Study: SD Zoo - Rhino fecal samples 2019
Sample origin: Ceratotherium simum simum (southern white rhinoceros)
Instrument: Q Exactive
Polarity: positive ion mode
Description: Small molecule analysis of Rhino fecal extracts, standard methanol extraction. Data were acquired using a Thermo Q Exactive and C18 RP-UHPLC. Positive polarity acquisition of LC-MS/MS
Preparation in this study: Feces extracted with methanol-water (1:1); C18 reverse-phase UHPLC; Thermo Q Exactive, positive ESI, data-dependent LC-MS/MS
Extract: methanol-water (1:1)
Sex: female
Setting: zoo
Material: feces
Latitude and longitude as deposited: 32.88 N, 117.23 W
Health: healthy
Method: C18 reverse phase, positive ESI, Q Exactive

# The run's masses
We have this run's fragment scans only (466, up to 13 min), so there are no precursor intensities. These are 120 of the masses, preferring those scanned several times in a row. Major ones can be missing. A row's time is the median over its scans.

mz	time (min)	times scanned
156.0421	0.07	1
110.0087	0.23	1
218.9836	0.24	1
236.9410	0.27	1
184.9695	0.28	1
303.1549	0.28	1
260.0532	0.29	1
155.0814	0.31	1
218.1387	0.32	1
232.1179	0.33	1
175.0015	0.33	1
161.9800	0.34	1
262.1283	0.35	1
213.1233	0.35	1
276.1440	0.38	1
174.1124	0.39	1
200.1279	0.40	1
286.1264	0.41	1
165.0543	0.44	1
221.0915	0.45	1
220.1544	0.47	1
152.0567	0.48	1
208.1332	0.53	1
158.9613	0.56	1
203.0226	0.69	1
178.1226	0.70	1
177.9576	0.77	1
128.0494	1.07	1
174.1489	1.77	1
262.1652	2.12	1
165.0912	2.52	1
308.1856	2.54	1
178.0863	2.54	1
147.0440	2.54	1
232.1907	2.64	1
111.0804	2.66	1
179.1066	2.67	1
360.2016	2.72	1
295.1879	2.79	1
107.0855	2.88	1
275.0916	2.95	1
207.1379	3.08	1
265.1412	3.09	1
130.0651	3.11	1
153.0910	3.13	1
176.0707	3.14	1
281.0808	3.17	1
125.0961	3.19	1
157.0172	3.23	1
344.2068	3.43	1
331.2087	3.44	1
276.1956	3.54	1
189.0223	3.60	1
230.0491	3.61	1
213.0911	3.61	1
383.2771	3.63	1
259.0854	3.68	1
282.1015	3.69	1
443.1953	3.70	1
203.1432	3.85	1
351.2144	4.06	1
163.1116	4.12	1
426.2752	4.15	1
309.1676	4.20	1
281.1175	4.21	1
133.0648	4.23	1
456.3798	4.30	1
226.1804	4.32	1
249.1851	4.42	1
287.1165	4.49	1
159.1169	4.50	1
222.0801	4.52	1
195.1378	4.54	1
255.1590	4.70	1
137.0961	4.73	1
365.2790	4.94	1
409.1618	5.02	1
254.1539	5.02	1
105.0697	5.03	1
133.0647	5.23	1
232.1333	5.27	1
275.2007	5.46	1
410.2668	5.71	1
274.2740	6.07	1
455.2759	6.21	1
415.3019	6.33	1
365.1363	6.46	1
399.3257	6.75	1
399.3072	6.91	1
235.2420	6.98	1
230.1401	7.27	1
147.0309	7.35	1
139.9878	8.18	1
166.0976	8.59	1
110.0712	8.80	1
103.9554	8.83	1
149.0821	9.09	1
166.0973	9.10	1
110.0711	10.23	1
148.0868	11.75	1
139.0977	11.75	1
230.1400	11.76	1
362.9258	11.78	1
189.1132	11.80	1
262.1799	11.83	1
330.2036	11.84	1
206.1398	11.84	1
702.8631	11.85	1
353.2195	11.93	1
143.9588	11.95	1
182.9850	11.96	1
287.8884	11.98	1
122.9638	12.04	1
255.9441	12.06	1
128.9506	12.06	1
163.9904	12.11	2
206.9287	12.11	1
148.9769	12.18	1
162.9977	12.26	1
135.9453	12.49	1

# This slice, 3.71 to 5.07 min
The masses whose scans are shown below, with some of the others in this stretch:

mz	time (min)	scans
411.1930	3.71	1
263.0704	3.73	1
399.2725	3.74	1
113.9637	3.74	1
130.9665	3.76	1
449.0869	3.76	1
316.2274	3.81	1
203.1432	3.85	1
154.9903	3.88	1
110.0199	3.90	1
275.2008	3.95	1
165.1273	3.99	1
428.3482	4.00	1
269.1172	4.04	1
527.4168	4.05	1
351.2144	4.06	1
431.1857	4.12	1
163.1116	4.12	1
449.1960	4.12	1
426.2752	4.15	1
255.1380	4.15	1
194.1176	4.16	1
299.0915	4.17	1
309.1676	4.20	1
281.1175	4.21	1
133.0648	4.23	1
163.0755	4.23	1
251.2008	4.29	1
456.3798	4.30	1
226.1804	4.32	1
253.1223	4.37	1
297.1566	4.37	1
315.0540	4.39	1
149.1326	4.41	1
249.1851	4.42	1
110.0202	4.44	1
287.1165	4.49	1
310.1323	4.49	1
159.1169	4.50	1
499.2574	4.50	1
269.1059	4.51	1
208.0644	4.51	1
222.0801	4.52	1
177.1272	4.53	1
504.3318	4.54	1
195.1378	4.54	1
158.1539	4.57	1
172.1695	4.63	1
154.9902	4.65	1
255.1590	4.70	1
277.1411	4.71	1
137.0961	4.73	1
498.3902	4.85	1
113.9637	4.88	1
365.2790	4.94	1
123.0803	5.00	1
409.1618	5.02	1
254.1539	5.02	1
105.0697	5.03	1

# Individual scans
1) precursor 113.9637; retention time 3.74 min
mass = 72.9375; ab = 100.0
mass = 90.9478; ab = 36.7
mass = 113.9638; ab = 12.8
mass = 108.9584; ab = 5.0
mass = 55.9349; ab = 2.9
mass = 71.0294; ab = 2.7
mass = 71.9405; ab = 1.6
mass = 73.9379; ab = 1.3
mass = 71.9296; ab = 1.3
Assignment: Likely iron adduct ion: FeC2H4NO+. Estimated probability 0.97.

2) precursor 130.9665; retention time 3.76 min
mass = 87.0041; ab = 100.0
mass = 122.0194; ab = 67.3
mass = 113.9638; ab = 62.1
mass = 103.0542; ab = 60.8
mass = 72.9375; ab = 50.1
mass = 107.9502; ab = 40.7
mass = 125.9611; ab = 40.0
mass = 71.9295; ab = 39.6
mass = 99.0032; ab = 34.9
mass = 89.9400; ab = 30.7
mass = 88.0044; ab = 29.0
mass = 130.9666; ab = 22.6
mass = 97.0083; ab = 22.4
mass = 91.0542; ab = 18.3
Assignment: Likely iron adduct ion: FeC2H5NO2+. Estimated probability 0.97.

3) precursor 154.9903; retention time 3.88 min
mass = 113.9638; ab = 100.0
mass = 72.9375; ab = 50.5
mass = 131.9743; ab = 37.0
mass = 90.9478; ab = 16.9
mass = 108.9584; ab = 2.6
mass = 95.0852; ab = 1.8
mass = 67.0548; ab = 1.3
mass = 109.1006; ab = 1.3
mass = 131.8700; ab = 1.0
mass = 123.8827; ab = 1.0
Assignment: Reads as inorganic or metal-containing ion. Estimated probability 0.80.

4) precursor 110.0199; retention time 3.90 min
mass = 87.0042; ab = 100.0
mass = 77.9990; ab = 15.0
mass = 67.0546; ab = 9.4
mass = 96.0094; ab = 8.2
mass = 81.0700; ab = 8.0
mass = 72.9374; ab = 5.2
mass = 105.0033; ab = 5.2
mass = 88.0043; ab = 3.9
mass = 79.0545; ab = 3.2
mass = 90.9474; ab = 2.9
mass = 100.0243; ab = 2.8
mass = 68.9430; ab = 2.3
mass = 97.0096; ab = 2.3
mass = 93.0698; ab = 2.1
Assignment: No formula scored well. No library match.

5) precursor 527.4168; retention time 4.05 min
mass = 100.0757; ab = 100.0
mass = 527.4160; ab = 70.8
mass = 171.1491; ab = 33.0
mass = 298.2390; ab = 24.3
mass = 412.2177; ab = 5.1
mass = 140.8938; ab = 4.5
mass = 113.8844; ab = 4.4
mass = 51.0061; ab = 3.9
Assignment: Small ions: 171.1491 C9H19N2O+, 100.0757 C5H10NO+. No formula scored well. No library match.

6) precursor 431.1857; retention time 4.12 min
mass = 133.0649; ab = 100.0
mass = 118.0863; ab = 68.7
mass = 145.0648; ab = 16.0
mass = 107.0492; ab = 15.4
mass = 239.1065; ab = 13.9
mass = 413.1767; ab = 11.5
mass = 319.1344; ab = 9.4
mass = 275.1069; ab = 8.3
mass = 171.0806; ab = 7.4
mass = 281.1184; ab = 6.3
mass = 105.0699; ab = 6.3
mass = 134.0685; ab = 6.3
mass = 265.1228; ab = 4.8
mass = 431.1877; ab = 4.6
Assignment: Ion formula C27H27O5+; adduct and structure open. A better scan would help confirm this. Estimated probability 0.92.
Assigned peaks: 105.0699 C8H9+; 107.0492 C7H7O+; 133.0649 C9H9O+; 145.0648 C10H9O+; 171.0806 C12H11O+; 239.1065 C16H15O2+ loss of C11H12O3; 265.1228 C18H17O2+ loss of C9H10O3; 275.1069 C19H15O2+ loss of C8H12O3; 281.1184 C18H17O3+ loss of C9H10O2; 431.1877 C27H27O5+ precursor

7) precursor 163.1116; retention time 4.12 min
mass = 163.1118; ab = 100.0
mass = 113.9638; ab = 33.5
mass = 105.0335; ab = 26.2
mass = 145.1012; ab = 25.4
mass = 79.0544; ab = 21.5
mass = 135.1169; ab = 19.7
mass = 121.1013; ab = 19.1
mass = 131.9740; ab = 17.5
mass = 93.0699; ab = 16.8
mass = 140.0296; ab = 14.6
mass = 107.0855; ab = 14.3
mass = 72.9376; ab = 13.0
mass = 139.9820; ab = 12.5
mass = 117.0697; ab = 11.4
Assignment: Ion formula C11H15O+; adduct and structure open. Estimated probability 1.00.
Assigned peaks: 79.0544 C6H7+ loss of C5H8O; 93.0699 C7H9+ loss of C4H6O; 105.0335 C7H5O+ loss of C4H10; 107.0855 C8H11+ loss of C3H4O; 117.0697 C9H9+ loss of C2H6O; 121.1013 C9H13+ loss of C2H2O; 135.1169 C10H15+ loss of CO; 145.1012 C11H13+ loss of H2O; 163.1118 C11H15O+ precursor

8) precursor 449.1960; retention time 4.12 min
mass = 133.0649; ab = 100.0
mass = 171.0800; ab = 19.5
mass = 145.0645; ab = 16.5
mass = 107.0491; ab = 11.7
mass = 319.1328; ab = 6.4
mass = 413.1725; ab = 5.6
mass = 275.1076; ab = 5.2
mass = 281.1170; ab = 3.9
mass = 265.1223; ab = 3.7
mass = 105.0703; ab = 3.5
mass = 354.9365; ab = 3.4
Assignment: Ion C27H29O6+, likely [M+H]+ of C27H28O6; structure open. Estimated probability 0.90.
Assigned peaks: 107.0491 C7H7O+; 133.0649 C9H9O+; 145.0645 C10H9O+; 171.0800 C12H11O+; 275.1076 C19H15O2+ loss of C8H14O4; 319.1328 C21H19O3+ loss of C6H10O3

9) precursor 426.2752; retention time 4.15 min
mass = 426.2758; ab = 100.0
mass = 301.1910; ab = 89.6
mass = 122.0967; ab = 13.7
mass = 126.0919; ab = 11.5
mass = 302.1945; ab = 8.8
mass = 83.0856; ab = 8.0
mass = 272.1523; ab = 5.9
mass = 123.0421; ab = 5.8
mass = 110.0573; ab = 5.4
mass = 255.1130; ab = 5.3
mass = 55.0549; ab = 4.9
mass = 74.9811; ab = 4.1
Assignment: Ion formula probably C25H36N3O3+. Estimated probability 0.69.
Assigned peaks: 55.0549 C4H7+; 83.0856 C6H11+; 122.0967 C8H12N+; 126.0919 C7H12NO+; 255.1130 C15H15N2O2+ loss of C10H21NO; 301.1910 C18H25N2O2+ loss of C7H11NO; 426.2758 C25H36N3O3+ precursor

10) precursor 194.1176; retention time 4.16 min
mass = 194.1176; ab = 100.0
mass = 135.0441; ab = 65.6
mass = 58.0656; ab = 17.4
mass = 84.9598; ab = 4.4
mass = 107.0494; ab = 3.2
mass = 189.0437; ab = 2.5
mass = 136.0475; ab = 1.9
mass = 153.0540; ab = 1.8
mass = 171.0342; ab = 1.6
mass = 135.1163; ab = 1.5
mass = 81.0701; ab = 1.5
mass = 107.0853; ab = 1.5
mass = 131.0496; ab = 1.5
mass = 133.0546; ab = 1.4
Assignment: Tentatively (4-carboxyphenyl)methyl-trimethylazanium, C[N+](C)(C)Cc1ccc(C(=O)O)cc1 (C11H16NO2, [M]+). Estimated probability 0.56.
Candidates for C11H16NO2 [M]+, with the chance of each: (4-carboxyphenyl)methyl-trimethylazanium, C[N+](C)(C)Cc1ccc(C(=O)O)cc1 0.56; (3-carboxyphenyl)methyl-trimethylazanium, C[N+](C)(C)Cc1cccc(C(=O)O)c1 0.06; not listed 0.38
Assigned peaks: 58.0656 C3H8N+ loss of C8H8O2; 107.0494 C7H7O+ loss of C4H9NO; 135.0441 C8H7O2+ loss of C3H9N; 194.1176 C11H16NO2+ precursor

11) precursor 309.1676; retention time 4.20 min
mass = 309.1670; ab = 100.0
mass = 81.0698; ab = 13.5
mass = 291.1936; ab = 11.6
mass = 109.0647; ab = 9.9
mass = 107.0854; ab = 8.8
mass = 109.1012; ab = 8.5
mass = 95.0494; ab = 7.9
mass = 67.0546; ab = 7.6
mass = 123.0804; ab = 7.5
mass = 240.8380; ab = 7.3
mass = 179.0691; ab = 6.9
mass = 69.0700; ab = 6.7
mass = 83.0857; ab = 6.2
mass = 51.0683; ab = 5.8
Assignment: Ion formula probably C15H26NaO5+. A better scan would help confirm this. Estimated probability 0.73.
Assigned peaks: 67.0546 C5H7+; 69.0700 C5H9+; 81.0698 C6H9+; 83.0857 C6H11+; 95.0494 C6H7O+; 107.0854 C8H11+; 109.0647 C7H9O+; 109.1012 C8H13+; 123.0804 C8H11O+ loss of C7H15NaO4; 309.1670 C15H26NaO5+ precursor

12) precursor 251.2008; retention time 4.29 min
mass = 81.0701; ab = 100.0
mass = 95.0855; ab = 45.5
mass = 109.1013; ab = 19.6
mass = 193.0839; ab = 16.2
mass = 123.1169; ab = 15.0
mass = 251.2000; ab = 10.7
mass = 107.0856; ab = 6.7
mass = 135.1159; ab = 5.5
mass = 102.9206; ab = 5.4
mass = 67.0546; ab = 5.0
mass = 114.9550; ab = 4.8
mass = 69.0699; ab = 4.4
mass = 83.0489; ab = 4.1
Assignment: Ion C16H27O2+, likely [M+H]+ of C16H26O2; structure open. Estimated probability 0.73.
Assigned peaks: 67.0546 C5H7+ loss of C11H20O2; 69.0699 C5H9+ loss of C11H18O2; 81.0701 C6H9+ loss of C10H18O2; 83.0489 C5H7O+ loss of C11H20O; 95.0855 C7H11+ loss of C9H16O2; 107.0856 C8H11+ loss of C8H16O2; 109.1013 C8H13+ loss of C8H14O2; 123.1169 C9H15+ loss of C7H12O2; 135.1159 C10H15+ loss of C6H12O2; 251.2000 C16H27O2+ precursor

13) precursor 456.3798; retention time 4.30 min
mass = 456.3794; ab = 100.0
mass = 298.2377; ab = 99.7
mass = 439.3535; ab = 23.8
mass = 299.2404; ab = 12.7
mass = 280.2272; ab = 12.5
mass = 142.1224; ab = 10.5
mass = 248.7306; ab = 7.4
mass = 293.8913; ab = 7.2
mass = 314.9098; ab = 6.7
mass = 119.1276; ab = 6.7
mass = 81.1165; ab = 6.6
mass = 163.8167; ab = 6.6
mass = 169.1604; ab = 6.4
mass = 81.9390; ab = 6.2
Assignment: Ion C25H50N3O4+, likely [M+H]+ of C25H49N3O4; structure open. Estimated probability 0.80. Class: Fatty Acyls. A better scan would help confirm this.
Assigned peaks: 142.1224 C8H16NO+; 280.2272 C17H30NO2+ loss of C8H20N2O2; 298.2377 C17H32NO3+ loss of C8H18N2O; 439.3535 C25H47N2O4+ loss of NH3; 456.3794 C25H50N3O4+ precursor

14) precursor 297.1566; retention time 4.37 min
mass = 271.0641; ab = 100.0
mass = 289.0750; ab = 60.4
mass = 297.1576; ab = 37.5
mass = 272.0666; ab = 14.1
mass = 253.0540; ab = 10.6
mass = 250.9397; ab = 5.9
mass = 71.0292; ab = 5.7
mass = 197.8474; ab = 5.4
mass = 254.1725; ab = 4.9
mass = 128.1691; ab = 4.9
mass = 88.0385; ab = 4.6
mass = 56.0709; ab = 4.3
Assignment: Likely magnesium adduct ion: MgC9H27N3O4S+. Estimated probability 0.55.

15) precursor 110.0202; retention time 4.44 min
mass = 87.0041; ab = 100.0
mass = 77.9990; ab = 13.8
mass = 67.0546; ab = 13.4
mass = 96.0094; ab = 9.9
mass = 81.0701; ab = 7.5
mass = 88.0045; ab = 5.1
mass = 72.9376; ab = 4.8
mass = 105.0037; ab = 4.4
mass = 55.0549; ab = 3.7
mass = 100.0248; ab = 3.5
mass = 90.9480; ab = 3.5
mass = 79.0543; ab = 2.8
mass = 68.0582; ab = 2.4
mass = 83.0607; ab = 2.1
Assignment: No formula scored well. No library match.

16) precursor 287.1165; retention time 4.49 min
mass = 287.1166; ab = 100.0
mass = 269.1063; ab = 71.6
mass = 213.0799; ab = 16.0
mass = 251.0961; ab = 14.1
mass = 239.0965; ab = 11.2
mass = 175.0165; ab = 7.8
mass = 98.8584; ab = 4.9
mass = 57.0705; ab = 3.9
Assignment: Reads as metal adduct ion. Estimated probability 0.53.

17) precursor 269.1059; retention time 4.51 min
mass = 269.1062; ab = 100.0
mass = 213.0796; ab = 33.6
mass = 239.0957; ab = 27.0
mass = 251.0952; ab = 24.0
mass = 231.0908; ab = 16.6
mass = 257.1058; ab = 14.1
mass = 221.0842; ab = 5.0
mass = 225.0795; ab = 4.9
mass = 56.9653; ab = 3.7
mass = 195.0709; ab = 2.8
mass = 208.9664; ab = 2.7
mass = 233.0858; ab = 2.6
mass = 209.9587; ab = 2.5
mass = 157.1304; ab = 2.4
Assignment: Reads as metal adduct ion. Estimated probability 0.94.

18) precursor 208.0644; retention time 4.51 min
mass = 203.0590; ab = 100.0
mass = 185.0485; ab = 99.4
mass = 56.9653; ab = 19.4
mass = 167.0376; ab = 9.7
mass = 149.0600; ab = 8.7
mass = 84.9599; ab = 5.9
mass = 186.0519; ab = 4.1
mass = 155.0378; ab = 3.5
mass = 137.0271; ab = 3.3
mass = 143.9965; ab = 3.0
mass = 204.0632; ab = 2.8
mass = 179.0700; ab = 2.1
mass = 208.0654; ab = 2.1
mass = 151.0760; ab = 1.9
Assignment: Likely calcium adduct ion: CaC9H14NO2+. Estimated probability 0.76.

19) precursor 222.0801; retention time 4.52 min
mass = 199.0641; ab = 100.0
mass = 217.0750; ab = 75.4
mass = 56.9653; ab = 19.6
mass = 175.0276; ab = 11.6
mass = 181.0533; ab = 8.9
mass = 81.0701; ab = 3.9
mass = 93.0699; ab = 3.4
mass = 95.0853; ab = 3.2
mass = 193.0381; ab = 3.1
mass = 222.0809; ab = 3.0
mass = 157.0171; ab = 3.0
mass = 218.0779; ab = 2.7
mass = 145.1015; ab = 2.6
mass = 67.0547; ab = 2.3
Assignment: Likely calcium adduct ion: CaC10H16NO2+. Estimated probability 0.53.

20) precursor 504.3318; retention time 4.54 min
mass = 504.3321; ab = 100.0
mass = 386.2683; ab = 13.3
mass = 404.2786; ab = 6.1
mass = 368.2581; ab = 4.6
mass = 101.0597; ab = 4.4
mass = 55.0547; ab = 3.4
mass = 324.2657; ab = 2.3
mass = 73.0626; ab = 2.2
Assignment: Ion C29H46NO6+, likely [M+H]+ of C29H45NO6; structure open. Estimated probability 0.75.
Assigned peaks: 55.0547 C4H7+; 101.0597 C5H9O2+; 368.2581 C24H34NO2+ loss of C5H12O4; 386.2683 C24H36NO3+ loss of C5H10O3; 504.3321 C29H46NO6+ precursor

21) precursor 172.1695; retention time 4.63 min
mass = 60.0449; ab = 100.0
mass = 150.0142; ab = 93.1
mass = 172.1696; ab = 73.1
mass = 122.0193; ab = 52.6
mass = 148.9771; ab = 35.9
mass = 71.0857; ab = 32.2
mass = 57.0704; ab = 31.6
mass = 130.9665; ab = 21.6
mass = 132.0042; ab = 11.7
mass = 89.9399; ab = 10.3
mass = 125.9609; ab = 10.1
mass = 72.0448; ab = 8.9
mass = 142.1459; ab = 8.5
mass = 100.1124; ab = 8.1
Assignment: Ion C10H22NO+, likely [M+H]+ of C10H21NO; structure open.

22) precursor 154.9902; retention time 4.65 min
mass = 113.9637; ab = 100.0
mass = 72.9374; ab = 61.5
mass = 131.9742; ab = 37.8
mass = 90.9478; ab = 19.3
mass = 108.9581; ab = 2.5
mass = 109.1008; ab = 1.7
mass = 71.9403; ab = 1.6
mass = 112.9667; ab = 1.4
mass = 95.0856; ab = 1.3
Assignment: Reads as inorganic or metal-containing ion. Estimated probability 0.80.

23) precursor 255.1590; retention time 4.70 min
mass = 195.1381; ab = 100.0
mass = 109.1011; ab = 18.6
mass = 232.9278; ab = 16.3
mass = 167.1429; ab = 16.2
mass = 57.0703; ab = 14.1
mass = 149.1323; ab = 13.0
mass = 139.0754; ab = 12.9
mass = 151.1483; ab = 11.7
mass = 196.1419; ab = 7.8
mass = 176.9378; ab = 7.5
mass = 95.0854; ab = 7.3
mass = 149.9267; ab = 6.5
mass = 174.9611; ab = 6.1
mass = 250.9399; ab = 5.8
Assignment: Ion C14H23O4+, likely [M+H]+ of C14H22O4; structure open. Estimated probability 0.88.
Assigned peaks: 57.0703 C4H9+ loss of C10H14O4; 95.0854 C7H11+ loss of C7H12O4; 109.1011 C8H13+ loss of C6H10O4; 139.0754 C8H11O2+ loss of C6H12O2; 149.1323 C11H17+ loss of C3H6O4; 151.1483 C11H19+ loss of C3H4O4; 167.1429 C11H19O+ loss of C3H4O3; 195.1381 C12H19O2+ loss of C2H4O2

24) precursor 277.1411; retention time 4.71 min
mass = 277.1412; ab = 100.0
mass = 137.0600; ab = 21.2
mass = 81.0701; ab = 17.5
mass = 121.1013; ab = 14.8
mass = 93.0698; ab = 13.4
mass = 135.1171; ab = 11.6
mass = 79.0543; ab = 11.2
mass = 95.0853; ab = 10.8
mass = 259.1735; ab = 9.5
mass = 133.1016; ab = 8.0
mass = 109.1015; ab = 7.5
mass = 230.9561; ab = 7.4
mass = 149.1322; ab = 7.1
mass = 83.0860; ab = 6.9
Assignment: Elutes with scan 23, and together they fit one molecule, C14H22O4, as [M+H]+ there and [M+Na]+ here. The ion is then C14H22NaO4+.
Assigned peaks: 79.0543 C6H7+ loss of C8H15NaO4; 81.0701 C6H9+ loss of C8H13NaO4; 83.0860 C6H11+ loss of C8H11NaO4; 93.0698 C7H9+ loss of C7H13NaO4; 95.0853 C7H11+ loss of C7H11NaO4; 109.1015 C8H13+ loss of C6H9NaO4; 121.1013 C9H13+ loss of C5H9NaO4; 133.1016 C10H13+ loss of C4H9NaO4; 135.1171 C10H15+ loss of C4H7NaO4; 137.0600 C8H9O2+ loss of C6H13NaO2; 149.1322 C11H17+ loss of C3H5NaO4; 277.1412 C14H22NaO4+ precursor

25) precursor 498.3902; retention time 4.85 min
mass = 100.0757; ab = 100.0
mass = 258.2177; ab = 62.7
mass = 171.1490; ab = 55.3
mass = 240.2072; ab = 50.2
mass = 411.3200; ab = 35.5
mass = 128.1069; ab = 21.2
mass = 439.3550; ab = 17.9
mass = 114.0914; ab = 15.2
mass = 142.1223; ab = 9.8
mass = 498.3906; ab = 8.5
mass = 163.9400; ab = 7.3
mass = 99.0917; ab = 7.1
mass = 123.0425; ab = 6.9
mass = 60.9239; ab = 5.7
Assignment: Ion formula probably C27H52N3O5+. Estimated probability 0.82.
Assigned peaks: 99.0917 C5H11N2+; 100.0757 C5H10NO+; 114.0914 C6H12NO+; 128.1069 C7H14NO+; 142.1223 C8H16NO+; 171.1490 C9H19N2O+; 240.2072 C13H26N3O+; 258.2177 C13H28N3O2+; 498.3906 C27H52N3O5+ precursor

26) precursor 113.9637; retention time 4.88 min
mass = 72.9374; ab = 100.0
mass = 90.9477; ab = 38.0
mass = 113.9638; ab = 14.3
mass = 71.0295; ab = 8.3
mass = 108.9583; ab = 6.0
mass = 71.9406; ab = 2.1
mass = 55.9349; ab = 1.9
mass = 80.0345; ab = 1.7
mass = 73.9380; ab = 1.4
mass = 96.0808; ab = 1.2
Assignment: Likely iron adduct ion: FeC2H4NO+. Estimated probability 0.97.

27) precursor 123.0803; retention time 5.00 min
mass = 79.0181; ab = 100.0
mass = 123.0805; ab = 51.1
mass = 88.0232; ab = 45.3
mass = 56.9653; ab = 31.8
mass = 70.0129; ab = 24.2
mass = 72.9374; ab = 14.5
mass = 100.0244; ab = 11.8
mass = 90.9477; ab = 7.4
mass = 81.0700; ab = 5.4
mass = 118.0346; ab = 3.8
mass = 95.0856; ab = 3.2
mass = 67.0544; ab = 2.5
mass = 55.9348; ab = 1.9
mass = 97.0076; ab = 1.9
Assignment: Ion C8H11O+, likely [M+H]+ of C8H10O; structure open.

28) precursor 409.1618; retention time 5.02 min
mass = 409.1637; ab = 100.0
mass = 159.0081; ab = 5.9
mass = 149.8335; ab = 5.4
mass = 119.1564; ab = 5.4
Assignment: Ion formula probably C22H26NaO6+.

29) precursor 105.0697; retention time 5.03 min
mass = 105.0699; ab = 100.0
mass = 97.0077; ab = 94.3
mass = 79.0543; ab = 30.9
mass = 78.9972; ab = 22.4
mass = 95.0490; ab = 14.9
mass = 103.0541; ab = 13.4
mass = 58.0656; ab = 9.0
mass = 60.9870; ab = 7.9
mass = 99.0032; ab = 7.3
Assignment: Ion formula C8H9+; adduct and structure open.

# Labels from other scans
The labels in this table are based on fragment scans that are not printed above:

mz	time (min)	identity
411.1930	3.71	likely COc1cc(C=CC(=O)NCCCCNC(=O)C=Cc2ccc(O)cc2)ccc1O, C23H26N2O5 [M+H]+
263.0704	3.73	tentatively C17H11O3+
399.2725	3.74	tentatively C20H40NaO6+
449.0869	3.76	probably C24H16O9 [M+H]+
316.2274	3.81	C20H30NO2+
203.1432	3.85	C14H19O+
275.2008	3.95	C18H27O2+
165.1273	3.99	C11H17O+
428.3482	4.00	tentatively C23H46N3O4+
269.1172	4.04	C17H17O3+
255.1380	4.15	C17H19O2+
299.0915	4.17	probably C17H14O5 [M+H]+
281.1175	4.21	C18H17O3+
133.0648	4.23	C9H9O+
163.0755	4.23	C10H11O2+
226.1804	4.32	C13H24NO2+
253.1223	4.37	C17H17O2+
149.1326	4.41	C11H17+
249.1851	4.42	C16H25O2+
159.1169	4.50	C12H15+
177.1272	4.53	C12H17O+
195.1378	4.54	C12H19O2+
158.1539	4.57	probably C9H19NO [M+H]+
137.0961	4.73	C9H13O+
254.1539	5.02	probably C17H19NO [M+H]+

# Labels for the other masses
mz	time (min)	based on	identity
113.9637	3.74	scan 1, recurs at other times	probably an iron adduct ion (perhaps background, or a peak's tail)
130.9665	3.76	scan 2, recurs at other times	probably an iron adduct ion (perhaps background, or a peak's tail)
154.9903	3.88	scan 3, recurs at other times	probably an inorganic or metal-containing ion (perhaps background, or a peak's tail)
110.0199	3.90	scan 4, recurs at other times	unassigned (perhaps background, or a peak's tail)
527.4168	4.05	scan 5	unassigned
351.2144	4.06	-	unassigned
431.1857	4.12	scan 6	probably C27H27O5+
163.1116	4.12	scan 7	C11H15O+
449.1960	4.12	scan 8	probably C27H28O6 [M+H]+
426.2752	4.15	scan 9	tentatively C25H36N3O3+
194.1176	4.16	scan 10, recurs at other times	tentatively (4-carboxyphenyl)methyl-trimethylazanium, C11H16NO2 [M]+, usually a lab contaminant (perhaps background, or a peak's tail)
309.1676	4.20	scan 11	tentatively C15H26NaO5+
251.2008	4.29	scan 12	probably C16H26O2 [M+H]+
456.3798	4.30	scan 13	probably C25H49N3O4 [M+H]+
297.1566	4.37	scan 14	probably a magnesium adduct ion
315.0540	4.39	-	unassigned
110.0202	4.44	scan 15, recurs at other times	unassigned (perhaps background, or a peak's tail)
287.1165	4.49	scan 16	probably a metal adduct ion
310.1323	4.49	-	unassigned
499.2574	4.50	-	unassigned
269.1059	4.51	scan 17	probably a metal adduct ion
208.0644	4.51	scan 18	probably a calcium adduct ion
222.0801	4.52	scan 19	probably a calcium adduct ion
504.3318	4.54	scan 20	probably C29H45NO6 [M+H]+
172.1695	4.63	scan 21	probably C10H21NO [M+H]+
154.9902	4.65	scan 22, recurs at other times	probably an inorganic or metal-containing ion (perhaps background, or a peak's tail)
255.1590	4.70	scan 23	probably C14H22O4 [M+H]+
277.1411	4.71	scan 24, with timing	probably [M+Na]+ of the molecule that gives 255.1590 (C14H22O4)
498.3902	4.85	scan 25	tentatively C27H52N3O5+
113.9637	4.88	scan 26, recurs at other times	probably an iron adduct ion (perhaps background, or a peak's tail)
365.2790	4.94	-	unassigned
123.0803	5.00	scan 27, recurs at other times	probably C8H10O [M+H]+ (perhaps background, or a peak's tail)
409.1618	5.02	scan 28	tentatively C22H26NaO6+
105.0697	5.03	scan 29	probably C8H9+

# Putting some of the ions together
- At 4.70 min, 2 masses probably come from one molecule, C14H22O4: 255.1590 [M+H]+ and 277.1411 [M+Na]+.